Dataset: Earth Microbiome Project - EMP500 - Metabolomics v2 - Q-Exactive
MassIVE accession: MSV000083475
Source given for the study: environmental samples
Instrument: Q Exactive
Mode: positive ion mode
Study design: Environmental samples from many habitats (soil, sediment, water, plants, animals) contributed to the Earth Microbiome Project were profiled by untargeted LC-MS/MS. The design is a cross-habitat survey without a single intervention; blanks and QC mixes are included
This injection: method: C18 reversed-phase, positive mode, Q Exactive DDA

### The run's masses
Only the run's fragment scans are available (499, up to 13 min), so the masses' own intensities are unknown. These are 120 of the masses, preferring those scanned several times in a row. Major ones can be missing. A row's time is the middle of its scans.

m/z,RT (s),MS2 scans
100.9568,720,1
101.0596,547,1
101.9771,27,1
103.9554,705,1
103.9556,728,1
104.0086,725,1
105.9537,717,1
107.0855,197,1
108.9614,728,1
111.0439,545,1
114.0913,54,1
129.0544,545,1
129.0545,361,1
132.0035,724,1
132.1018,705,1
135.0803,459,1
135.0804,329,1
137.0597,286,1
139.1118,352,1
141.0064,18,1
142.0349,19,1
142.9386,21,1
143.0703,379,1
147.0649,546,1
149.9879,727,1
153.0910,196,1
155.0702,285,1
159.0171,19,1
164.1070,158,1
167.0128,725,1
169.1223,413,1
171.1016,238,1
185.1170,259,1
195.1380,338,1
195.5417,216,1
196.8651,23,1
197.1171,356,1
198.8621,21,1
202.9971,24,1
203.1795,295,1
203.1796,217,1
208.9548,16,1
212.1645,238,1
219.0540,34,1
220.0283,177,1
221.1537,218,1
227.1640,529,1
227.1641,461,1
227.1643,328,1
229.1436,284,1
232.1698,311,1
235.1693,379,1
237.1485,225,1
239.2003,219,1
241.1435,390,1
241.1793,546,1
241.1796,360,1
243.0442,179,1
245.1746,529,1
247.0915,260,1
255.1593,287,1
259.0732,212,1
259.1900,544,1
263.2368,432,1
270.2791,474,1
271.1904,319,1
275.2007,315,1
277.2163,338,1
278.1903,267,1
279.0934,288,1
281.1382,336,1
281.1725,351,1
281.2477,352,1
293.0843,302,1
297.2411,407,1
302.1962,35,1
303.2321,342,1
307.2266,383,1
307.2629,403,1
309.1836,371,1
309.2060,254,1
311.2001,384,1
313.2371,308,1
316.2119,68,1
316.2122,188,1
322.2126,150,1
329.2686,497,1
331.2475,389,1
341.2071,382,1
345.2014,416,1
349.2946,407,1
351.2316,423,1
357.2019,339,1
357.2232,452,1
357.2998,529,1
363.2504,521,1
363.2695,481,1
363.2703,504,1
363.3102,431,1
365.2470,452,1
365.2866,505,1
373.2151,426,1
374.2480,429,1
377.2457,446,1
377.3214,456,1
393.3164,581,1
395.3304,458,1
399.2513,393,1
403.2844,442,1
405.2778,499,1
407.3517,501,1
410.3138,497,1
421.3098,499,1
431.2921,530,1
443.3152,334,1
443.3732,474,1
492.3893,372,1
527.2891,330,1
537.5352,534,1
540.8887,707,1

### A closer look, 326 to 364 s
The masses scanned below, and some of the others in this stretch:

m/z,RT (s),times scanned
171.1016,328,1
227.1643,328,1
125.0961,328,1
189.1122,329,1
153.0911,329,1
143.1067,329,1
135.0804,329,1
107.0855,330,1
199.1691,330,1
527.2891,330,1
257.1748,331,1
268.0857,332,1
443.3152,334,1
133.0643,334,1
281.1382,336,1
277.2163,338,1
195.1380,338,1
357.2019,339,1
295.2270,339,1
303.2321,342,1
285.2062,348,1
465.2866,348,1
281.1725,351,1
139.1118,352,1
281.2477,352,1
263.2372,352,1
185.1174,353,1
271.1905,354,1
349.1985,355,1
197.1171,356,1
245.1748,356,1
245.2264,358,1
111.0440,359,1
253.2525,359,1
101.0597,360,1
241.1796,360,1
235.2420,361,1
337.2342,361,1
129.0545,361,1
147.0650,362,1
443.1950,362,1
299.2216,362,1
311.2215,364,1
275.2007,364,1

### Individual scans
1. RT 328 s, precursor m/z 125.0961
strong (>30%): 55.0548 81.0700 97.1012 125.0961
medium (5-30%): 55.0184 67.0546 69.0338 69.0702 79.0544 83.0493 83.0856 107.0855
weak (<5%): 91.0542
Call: Composition C8H13O+; not identified further. (p = 1.00).
Fragment ions:
125.0961 C8H13O+ precursor
107.0855 C8H11+ loss of H2O
97.1012 C7H13+ loss of CO
91.0542 C7H7+
83.0856 C6H11+ loss of C2H2O
83.0493 C5H7O+ loss of C3H6
81.0700 C6H9+ loss of C2H4O
79.0544 C6H7+ loss of C2H6O
69.0702 C5H9+ loss of C3H4O
69.0338 C4H5O+ loss of C4H8
67.0546 C5H7+ loss of C3H6O
55.0548 C4H7+ loss of C4H6O
55.0184 C3H3O+ loss of C5H10

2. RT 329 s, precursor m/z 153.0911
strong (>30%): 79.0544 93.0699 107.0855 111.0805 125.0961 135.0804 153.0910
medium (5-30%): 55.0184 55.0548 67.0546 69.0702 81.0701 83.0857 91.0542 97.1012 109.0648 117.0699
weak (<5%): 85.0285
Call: Composition C9H13O2+; not identified further. (p = 1.00).
Fragment ions:
153.0910 C9H13O2+ precursor
135.0804 C9H11O+ loss of H2O
125.0961 C8H13O+ loss of CO
117.0699 C9H9+ loss of 2 H2O
111.0805 C7H11O+ loss of C2H2O
109.0648 C7H9O+ loss of C2H4O
107.0855 C8H11+ loss of CH2O2
97.1012 C7H13+ loss of C2O2
93.0699 C7H9+ loss of C2H4O2
91.0542 C7H7+ loss of C2H6O2
85.0285 C4H5O2+ loss of C5H8
83.0857 C6H11+ loss of C3H2O2
81.0701 C6H9+ loss of C3H4O2
79.0544 C6H7+ loss of C3H6O2
69.0702 C5H9+ loss of C4H4O2
67.0546 C5H7+ loss of C4H6O2
55.0548 C4H7+ loss of C5H6O2
55.0184 C3H3O+ loss of C6H10O

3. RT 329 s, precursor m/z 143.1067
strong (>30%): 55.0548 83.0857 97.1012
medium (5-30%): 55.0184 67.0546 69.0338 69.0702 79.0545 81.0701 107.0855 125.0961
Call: Composition C8H15O2+; not identified further. (p = 1.00). Likely class: Lactones.
Fragment ions:
125.0961 C8H13O+ loss of H2O
107.0855 C8H11+ loss of 2 H2O
97.1012 C7H13+ loss of CH2O2
83.0857 C6H11+ loss of C2H4O2
81.0701 C6H9+ loss of C2H6O2
79.0545 C6H7+
69.0702 C5H9+ loss of C3H6O2
69.0338 C4H5O+ loss of C4H10O
67.0546 C5H7+ loss of C3H8O2
55.0548 C4H7+ loss of C4H8O2
55.0184 C3H3O+ loss of C5H12O

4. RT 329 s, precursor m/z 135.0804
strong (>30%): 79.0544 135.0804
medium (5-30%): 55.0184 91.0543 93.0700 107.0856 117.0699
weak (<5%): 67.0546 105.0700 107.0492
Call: Composition C9H11O+; not identified further. (p = 1.00).
Fragment ions:
135.0804 C9H11O+ precursor
117.0699 C9H9+ loss of H2O
107.0856 C8H11+ loss of CO
107.0492 C7H7O+ loss of C2H4
105.0700 C8H9+ loss of CH2O
93.0700 C7H9+ loss of C2H2O
91.0543 C7H7+ loss of C2H4O
79.0544 C6H7+ loss of C3H4O
67.0546 C5H7+ loss of C4H4O
55.0184 C3H3O+ loss of C6H8

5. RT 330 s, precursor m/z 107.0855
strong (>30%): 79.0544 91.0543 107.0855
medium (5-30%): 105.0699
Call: Composition C8H11+; not identified further. (p = 1.00).
Fragment ions:
107.0855 C8H11+ precursor
91.0543 C7H7+ loss of CH4
79.0544 C6H7+ loss of C2H4

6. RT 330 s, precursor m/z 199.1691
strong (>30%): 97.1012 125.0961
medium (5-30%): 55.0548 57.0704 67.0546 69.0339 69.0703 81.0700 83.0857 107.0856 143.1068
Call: C12H23O2+; most likely C12H22O2 as [M+H]+. No structure assigned. (p = 0.78).
Fragment ions:
143.1068 C8H15O2+ loss of C4H8
125.0961 C8H13O+ loss of C4H10O
107.0856 C8H11+
97.1012 C7H13+
83.0857 C6H11+
81.0700 C6H9+
69.0703 C5H9+
69.0339 C4H5O+
67.0546 C5H7+
57.0704 C4H9+
55.0548 C4H7+

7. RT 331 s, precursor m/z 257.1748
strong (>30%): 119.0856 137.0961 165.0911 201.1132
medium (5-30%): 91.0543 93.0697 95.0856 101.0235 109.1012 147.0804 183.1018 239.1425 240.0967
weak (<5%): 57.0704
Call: C14H25O4+; most likely C14H24O4 as [M+H]+. No structure assigned. (p = 0.99).
Fragment ions:
183.1018 C10H15O3+ loss of C4H10O
137.0961 C9H13O+
119.0856 C9H11+
109.1012 C8H13+
101.0235 C4H5O3+
95.0856 C7H11+
93.0697 C7H9+
91.0543 C7H7+
57.0704 C4H9+

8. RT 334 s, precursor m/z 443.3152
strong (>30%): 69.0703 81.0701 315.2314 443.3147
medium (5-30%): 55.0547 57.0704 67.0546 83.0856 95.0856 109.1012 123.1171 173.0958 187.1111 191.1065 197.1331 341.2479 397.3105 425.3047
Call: Composition C28H43O4+; not identified further. (p = 0.93).
Fragment ions:
443.3147 C28H43O4+ precursor
425.3047 C28H41O3+ loss of H2O
397.3105 C27H41O2+ loss of CH2O2
341.2479 C23H33O2+
315.2314 C21H31O2+
197.1331 C15H17+
191.1065 C12H15O2+
187.1111 C13H15O+
173.0958 C12H13O+
123.1171 C9H15+
109.1012 C8H13+
95.0856 C7H11+
83.0856 C6H11+
81.0701 C6H9+
69.0703 C5H9+
67.0546 C5H7+
57.0704 C4H9+
55.0547 C4H7+

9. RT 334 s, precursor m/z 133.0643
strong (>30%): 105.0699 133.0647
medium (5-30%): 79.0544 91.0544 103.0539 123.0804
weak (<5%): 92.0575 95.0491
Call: Composition C9H9O+; not identified further. (p = 1.00). Likely class: Benzene and substituted derivatives.
Fragment ions:
133.0647 C9H9O+ precursor
105.0699 C8H9+ loss of CO
103.0539 C8H7+ loss of CH2O
95.0491 C6H7O+ loss of C3H2
91.0544 C7H7+ loss of C2H2O
79.0544 C6H7+ loss of C3H2O

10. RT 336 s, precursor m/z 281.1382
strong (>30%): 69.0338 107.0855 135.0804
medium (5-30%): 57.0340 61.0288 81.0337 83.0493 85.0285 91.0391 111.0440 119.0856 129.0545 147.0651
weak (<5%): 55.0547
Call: Composition C15H21O5+; not identified further. (p = 1.00).
Fragment ions:
147.0651 C6H11O4+
135.0804 C9H11O+
129.0545 C6H9O3+
119.0856 C9H11+
111.0440 C6H7O2+
107.0855 C8H11+
91.0391 C3H7O3+
85.0285 C4H5O2+
83.0493 C5H7O+
81.0337 C5H5O+
69.0338 C4H5O+
61.0288 C2H5O2+
57.0340 C3H5O+
55.0547 C4H7+
Structure candidates for C15H22O6 [M+H-H2O]+, most likely first:
Cc1ccc(C2OC(CO)C(O)C(C(O)CO)O2)cc1C 27%
Cc1ccc(C2OCC(O)C(C(O)C(O)CO)O2)cc1C 9%
Cc1ccc(C2OCC(O)C(C(O)C(O)CO)O2)c(C)c1 7%
other 57%

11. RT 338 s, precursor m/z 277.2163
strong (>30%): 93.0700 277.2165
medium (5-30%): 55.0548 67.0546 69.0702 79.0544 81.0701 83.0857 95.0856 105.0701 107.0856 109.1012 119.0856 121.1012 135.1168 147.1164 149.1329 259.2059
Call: Composition C18H29O2+; not identified further. (p = 1.00).
Fragment ions:
277.2165 C18H29O2+ precursor
259.2059 C18H27O+ loss of H2O
149.1329 C11H17+
147.1164 C11H15+
135.1168 C10H15+
121.1012 C9H13+
119.0856 C9H11+
109.1012 C8H13+
107.0856 C8H11+
105.0701 C8H9+
95.0856 C7H11+
93.0700 C7H9+
83.0857 C6H11+
81.0701 C6H9+
79.0544 C6H7+
69.0702 C5H9+
67.0546 C5H7+
55.0548 C4H7+

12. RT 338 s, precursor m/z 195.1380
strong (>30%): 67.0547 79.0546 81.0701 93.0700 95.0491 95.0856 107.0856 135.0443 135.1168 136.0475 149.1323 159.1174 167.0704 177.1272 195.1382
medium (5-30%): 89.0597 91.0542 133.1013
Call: Composition C12H19O2+; not identified further. (p = 1.00).
Fragment ions:
195.1382 C12H19O2+ precursor
177.1272 C12H17O+ loss of H2O
159.1174 C12H15+ loss of 2 H2O
149.1323 C11H17+ loss of CH2O2
135.1168 C10H15+ loss of C2H4O2
133.1013 C10H13+ loss of C2H6O2
107.0856 C8H11+ loss of C4H8O2
95.0856 C7H11+
95.0491 C6H7O+
93.0700 C7H9+
91.0542 C7H7+
81.0701 C6H9+
79.0546 C6H7+
67.0547 C5H7+

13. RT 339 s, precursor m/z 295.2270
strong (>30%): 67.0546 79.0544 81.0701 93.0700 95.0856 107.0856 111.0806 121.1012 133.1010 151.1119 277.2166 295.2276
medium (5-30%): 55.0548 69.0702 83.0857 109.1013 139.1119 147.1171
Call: Composition C18H31O3+; not identified further. (p = 1.00).
Fragment ions:
295.2276 C18H31O3+ precursor
277.2166 C18H29O2+ loss of H2O
151.1119 C10H15O+
147.1171 C11H15+
139.1119 C9H15O+
133.1010 C10H13+
121.1012 C9H13+
111.0806 C7H11O+
109.1013 C8H13+
107.0856 C8H11+
95.0856 C7H11+
93.0700 C7H9+
83.0857 C6H11+
81.0701 C6H9+
79.0544 C6H7+
69.0702 C5H9+
67.0546 C5H7+
55.0548 C4H7+

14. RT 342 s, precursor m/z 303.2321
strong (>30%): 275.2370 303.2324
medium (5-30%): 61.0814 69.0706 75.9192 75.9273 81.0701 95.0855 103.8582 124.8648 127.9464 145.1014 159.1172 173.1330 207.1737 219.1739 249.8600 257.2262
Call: Composition C20H31O2+; not identified further. (p = 0.98).
Fragment ions:
303.2324 C20H31O2+ precursor
275.2370 C19H31O+ loss of CO
257.2262 C19H29+ loss of CH2O2
219.1739 C15H23O+ loss of C5H8O
207.1737 C14H23O+ loss of C6H8O
173.1330 C13H17+
159.1172 C12H15+
145.1014 C11H13+
95.0855 C7H11+
81.0701 C6H9+
69.0706 C5H9+

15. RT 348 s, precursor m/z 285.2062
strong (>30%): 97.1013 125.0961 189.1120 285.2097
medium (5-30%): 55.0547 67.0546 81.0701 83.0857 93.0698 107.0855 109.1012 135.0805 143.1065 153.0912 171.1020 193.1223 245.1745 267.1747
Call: Composition C16H29O4+; not identified further. (p = 1.00).
Fragment ions:
245.1745 C13H25O4+ loss of C3H4
189.1120 C9H17O4+ loss of C7H12
171.1020 C9H15O3+
153.0912 C9H13O2+
143.1065 C8H15O2+
135.0805 C9H11O+
125.0961 C8H13O+
109.1012 C8H13+
107.0855 C8H11+
97.1013 C7H13+
93.0698 C7H9+
83.0857 C6H11+
81.0701 C6H9+
67.0546 C5H7+
55.0547 C4H7+

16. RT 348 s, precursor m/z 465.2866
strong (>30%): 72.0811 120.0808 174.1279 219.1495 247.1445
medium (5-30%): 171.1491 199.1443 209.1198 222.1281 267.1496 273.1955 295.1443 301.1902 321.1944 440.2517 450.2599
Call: Tentative formulas, best first: C27H37N4O3+, score 0.39. Small ions: 174.1279 C12H16N+, 171.1491 C9H19N2O+, 120.0808 C8H10N+, 72.0811 C4H10N+. Commonly read as 120.0808 (phenylalanine immonium), though other structures fit.

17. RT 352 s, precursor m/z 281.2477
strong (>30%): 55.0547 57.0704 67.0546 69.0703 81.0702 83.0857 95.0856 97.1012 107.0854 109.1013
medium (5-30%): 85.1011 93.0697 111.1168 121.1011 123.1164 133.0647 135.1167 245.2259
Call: Composition C18H33O2+; not identified further. (p = 1.00). Likely class: Fatty Acyls.
Fragment ions:
245.2259 C18H29+ loss of 2 H2O
135.1167 C10H15+
123.1164 C9H15+
121.1011 C9H13+
111.1168 C8H15+
109.1013 C8H13+
107.0854 C8H11+
97.1012 C7H13+
95.0856 C7H11+
93.0697 C7H9+
85.1011 C6H13+
83.0857 C6H11+
81.0702 C6H9+
69.0703 C5H9+
67.0546 C5H7+
57.0704 C4H9+
55.0547 C4H7+

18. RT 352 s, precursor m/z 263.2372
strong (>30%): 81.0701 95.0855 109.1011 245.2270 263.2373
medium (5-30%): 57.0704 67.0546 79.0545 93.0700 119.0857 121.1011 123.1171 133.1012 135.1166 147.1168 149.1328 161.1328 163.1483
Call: Composition C18H31O+; not identified further. (p = 1.00). Likely class: Fatty Acyls.
Fragment ions:
263.2373 C18H31O+ precursor
245.2270 C18H29+ loss of H2O
163.1483 C12H19+
161.1328 C12H17+
149.1328 C11H17+
147.1168 C11H15+
135.1166 C10H15+
133.1012 C10H13+
123.1171 C9H15+
121.1011 C9H13+
119.0857 C9H11+
109.1011 C8H13+
95.0855 C7H11+
93.0700 C7H9+
81.0701 C6H9+
79.0545 C6H7+
67.0546 C5H7+
57.0704 C4H9+

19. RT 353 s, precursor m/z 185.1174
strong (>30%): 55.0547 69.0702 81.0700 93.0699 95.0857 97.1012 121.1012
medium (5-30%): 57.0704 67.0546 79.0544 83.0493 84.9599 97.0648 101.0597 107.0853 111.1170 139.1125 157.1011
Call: C10H17O3+; most likely C10H16O3 as [M+H]+. No structure assigned. (p = 0.79).
Fragment ions:
139.1125 C9H15O+ loss of CH2O2
121.1012 C9H13+ loss of CH2O2 + H2O
111.1170 C8H15+ loss of C2H2O3
107.0853 C8H11+ loss of C2H6O3
101.0597 C5H9O2+ loss of C5H8O
97.1012 C7H13+ loss of C3H4O3
97.0648 C6H9O+ loss of C4H8O2
95.0857 C7H11+ loss of C3H6O3
93.0699 C7H9+ loss of C3H8O3
83.0493 C5H7O+
81.0700 C6H9+
79.0544 C6H7+
69.0702 C5H9+
67.0546 C5H7+
57.0704 C4H9+
55.0547 C4H7+
Structure candidates, most likely first:
Sebacic acid, O=C(O)CCCCCCCCC(=O)O as [M+H-H2O]+ 18%
oxacycloundecane-2,11-dione, O=C1CCCCCCCCC(=O)O1 as [M+H]+ 3%
other 79%

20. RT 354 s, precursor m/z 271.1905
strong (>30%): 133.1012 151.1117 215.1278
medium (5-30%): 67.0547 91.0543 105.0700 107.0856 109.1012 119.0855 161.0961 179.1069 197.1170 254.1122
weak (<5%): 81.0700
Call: C15H27O4+; most likely C15H26O4 as [M+H]+. No structure assigned. (p = 0.96).
Fragment ions:
215.1278 C11H19O4+ loss of C4H8
197.1170 C11H17O3+ loss of C4H10O
151.1117 C10H15O+
133.1012 C10H13+
119.0855 C9H11+
109.1012 C8H13+
107.0856 C8H11+
105.0700 C8H9+
91.0543 C7H7+
81.0700 C6H9+
67.0547 C5H7+

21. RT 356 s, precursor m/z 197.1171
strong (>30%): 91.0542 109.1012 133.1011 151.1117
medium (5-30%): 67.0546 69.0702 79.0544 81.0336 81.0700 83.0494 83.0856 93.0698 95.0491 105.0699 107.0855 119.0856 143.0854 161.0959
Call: Composition C11H17O3+; not identified further. (p = 1.00).
Fragment ions:
161.0959 C11H13O+ loss of 2 H2O
151.1117 C10H15O+ loss of CH2O2
143.0854 C11H11+ loss of 3 H2O
133.1011 C10H13+ loss of CH2O2 + H2O
119.0856 C9H11+ loss of C2H6O3
109.1012 C8H13+ loss of C3H4O3
107.0855 C8H11+ loss of C3H6O3
105.0699 C8H9+ loss of C3H8O3
95.0491 C6H7O+
93.0698 C7H9+
91.0542 C7H7+
83.0856 C6H11+
83.0494 C5H7O+
81.0700 C6H9+
81.0336 C5H5O+
79.0544 C6H7+
69.0702 C5H9+
67.0546 C5H7+

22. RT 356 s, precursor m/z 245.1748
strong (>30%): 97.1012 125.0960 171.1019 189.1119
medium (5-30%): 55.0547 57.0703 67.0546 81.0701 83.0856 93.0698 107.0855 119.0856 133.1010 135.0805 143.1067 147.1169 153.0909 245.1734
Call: C13H25O4+; most likely C13H24O4 as [M+H]+. No structure assigned. (p = 0.99). Likely class: Fatty Acyls.
Fragment ions:
245.1734 C13H25O4+ precursor
189.1119 C9H17O4+ loss of C4H8
171.1019 C9H15O3+ loss of C4H10O
147.1169 C11H15+
143.1067 C8H15O2+
133.1010 C10H13+
125.0960 C8H13O+
119.0856 C9H11+
107.0855 C8H11+
97.1012 C7H13+
93.0698 C7H9+
83.0856 C6H11+
81.0701 C6H9+
67.0546 C5H7+
57.0703 C4H9+
55.0547 C4H7+
Structure candidates for C13H24O4 [M+H]+, most likely first:
9-butoxy-9-oxononanoic acid, CCCCOC(=O)CCCCCCCC(=O)O (in silico) 16%
other 84%

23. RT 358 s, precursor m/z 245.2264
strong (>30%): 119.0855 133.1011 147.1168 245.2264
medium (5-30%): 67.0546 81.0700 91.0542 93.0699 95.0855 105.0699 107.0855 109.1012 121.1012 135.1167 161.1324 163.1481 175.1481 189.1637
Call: Composition C18H29+; not identified further. (p = 1.00).
Fragment ions:
245.2264 C18H29+ precursor
189.1637 C14H21+ loss of C4H8
175.1481 C13H19+ loss of C5H10
163.1481 C12H19+ loss of C6H10
161.1324 C12H17+ loss of C6H12
147.1168 C11H15+ loss of C7H14
135.1167 C10H15+
133.1011 C10H13+
121.1012 C9H13+
119.0855 C9H11+
109.1012 C8H13+
107.0855 C8H11+
105.0699 C8H9+
95.0855 C7H11+
93.0699 C7H9+
91.0542 C7H7+
81.0700 C6H9+
67.0546 C5H7+

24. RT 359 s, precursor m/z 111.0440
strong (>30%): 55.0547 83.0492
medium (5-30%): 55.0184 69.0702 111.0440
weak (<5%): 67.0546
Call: Composition C6H7O2+; not identified further. Possibly formed in the source. (p = 1.00).
Fragment ions:
111.0440 C6H7O2+ precursor
83.0492 C5H7O+ loss of CO
67.0546 C5H7+ loss of CO2
55.0547 C4H7+ loss of C2O2
55.0184 C3H3O+ loss of C3H4O

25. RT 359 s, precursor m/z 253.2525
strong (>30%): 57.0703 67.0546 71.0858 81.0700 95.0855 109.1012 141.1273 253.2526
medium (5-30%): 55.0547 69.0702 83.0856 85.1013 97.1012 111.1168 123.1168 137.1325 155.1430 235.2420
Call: Composition C17H33O+; not identified further. (p = 1.00). Likely class: Fatty Acyls.
Fragment ions:
253.2526 C17H33O+ precursor
235.2420 C17H31+ loss of H2O
155.1430 C10H19O+ loss of C7H14
141.1273 C9H17O+
137.1325 C10H17+
123.1168 C9H15+
111.1168 C8H15+
109.1012 C8H13+
97.1012 C7H13+
95.0855 C7H11+
85.1013 C6H13+
83.0856 C6H11+
81.0700 C6H9+
71.0858 C5H11+
69.0702 C5H9+
67.0546 C5H7+
57.0703 C4H9+
55.0547 C4H7+

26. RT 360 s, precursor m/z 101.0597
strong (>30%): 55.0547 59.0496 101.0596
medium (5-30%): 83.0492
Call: Composition C5H9O2+; not identified further. (p = 1.00). Likely class: Lactones. Possibly formed in the source.
Fragment ions:
101.0596 C5H9O2+ precursor
83.0492 C5H7O+ loss of H2O
59.0496 C3H7O+ loss of C2H2O
55.0547 C4H7+ loss of CH2O2

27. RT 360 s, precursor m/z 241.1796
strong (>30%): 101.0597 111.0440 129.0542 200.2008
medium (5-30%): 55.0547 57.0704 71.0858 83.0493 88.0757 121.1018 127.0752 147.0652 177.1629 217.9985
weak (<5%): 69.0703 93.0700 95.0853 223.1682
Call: Small ions: 127.0752 C7H11O2+, 121.1018 C9H13+, 111.0440 C6H7O2+, 101.0597 C5H9O2+, 83.0493 C5H7O+, 71.0858 C5H11+, 57.0704 C4H9+, 55.0547 C4H7+.

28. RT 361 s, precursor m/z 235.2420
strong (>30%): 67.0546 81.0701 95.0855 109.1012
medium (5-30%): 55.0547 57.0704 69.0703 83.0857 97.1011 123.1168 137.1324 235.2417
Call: Composition C17H31+; not identified further. (p = 1.00).
Fragment ions:
235.2417 C17H31+ precursor
137.1324 C10H17+ loss of C7H14
123.1168 C9H15+
109.1012 C8H13+
97.1011 C7H13+
95.0855 C7H11+
83.0857 C6H11+
81.0701 C6H9+
69.0703 C5H9+
67.0546 C5H7+
57.0704 C4H9+
55.0547 C4H7+
Structure candidates, most likely first:
heptadeca-8,10-dien-7-ol, CCCCCCC=CC=CC(O)CCCCCC as [M+H-H2O]+ 7%
heptadeca-9,11-dien-8-ol, CCCCCC=CC=CC(O)CCCCCCC as [M+H-H2O]+ 7%
heptadeca-7,9-dien-6-ol, CCCCCCCC=CC=CC(O)CCCCC as [M+H-H2O]+ 7%
3Z,6Z,9Z-Heptadecatriene, CCC=CCC=CCC=CCCCCCCC as [M+H]+ 7%
other 72%

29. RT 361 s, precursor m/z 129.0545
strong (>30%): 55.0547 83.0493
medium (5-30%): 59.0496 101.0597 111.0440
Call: Composition C6H9O3+; not identified further. (p = 1.00). Likely class: Lactones.
Fragment ions:
111.0440 C6H7O2+ loss of H2O
101.0597 C5H9O2+ loss of CO
83.0493 C5H7O+ loss of CH2O2
59.0496 C3H7O+ loss of C3H2O2
55.0547 C4H7+ loss of C2H2O3

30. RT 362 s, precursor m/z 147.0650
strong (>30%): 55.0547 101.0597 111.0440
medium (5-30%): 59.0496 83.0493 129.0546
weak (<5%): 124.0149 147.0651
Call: [M+H]+, C6H10O4, C(=O)(O)CCCCC(=O)O, adipic acid [level 2]. Compound class: Lipids and lipid-like molecules > Fatty Acyls.
Fragment ions:
147.0651 C6H11O4+ precursor
129.0546 C6H9O3+ loss of H2O
111.0440 C6H7O2+ loss of 2 H2O
101.0597 C5H9O2+ loss of CH2O2
83.0493 C5H7O+ loss of CH2O2 + H2O
59.0496 C3H7O+ loss of C3H4O3
55.0547 C4H7+ loss of C2H4O4

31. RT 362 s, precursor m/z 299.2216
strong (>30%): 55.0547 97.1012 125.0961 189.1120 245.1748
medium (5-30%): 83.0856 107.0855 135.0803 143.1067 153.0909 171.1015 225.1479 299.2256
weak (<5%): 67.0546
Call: Composition C17H31O4+; not identified further. (p = 0.99). Likely class: Fatty Acyls.
Fragment ions:
245.1748 C13H25O4+ loss of C4H6
225.1479 C13H21O3+ loss of C4H10O
189.1120 C9H17O4+
171.1015 C9H15O3+
153.0909 C9H13O2+
143.1067 C8H15O2+
135.0803 C9H11O+
125.0961 C8H13O+
107.0855 C8H11+
97.1012 C7H13+
83.0856 C6H11+
67.0546 C5H7+
55.0547 C4H7+

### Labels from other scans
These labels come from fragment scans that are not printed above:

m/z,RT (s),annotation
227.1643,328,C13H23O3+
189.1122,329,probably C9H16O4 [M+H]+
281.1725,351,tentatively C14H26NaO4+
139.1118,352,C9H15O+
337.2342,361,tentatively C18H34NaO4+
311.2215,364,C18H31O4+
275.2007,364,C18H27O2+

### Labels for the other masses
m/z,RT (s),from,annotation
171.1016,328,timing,probably [M+H-H2O]+ of the molecule that gives 189.1122 (C9H16O4)
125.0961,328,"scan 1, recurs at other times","C8H13O+ (perhaps background, or a peak's tail)"
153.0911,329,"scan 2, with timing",probably [M+H-2H2O]+ of the molecule that gives 189.1122 (C9H16O4)
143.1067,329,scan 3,C8H15O2+
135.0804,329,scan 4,C9H11O+
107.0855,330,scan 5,C8H11+
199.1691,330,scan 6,probably C12H22O2 [M+H]+
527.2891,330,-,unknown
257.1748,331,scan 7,probably C14H24O4 [M+H]+
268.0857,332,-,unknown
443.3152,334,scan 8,C28H43O4+
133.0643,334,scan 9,C9H9O+
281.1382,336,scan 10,C15H21O5+
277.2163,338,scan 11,C18H29O2+
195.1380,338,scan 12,C12H19O2+
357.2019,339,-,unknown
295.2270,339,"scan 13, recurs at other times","C18H31O3+ (perhaps background, or a peak's tail)"
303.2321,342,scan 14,C20H31O2+
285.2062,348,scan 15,C16H29O4+
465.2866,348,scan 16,unknown
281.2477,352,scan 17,C18H33O2+
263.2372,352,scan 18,C18H31O+
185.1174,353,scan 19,probably C10H16O3 [M+H]+
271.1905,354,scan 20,probably C15H26O4 [M+H]+
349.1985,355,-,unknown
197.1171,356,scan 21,C11H17O3+
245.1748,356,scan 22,probably C13H24O4 [M+H]+
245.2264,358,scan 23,C18H29+
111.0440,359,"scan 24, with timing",probably [M+H-2H2O]+ of the molecule that gives 147.0650 (putatively adipic acid)
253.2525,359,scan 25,C17H33O+
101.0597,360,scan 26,C5H9O2+
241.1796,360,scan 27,unknown
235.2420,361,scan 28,C17H31+
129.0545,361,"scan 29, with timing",probably [M+H-H2O]+ of the molecule that gives 147.0650 (putatively adipic acid)
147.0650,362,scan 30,"putatively adipic acid, C6H10O4 [M+H]+"
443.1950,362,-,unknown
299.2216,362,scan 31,C17H31O4+

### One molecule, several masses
- At 329 s, 3 masses probably come from one molecule, C9H16O4: 189.1122 [M+H]+, 171.1016 [M+H-H2O]+ and 153.0911 [M+H-2H2O]+.
- At 362 s, 3 masses probably come from one molecule, putatively adipic acid (C6H10O4): 147.0650 [M+H]+, 129.0545 [M+H-H2O]+ and 111.0440 [M+H-2H2O]+.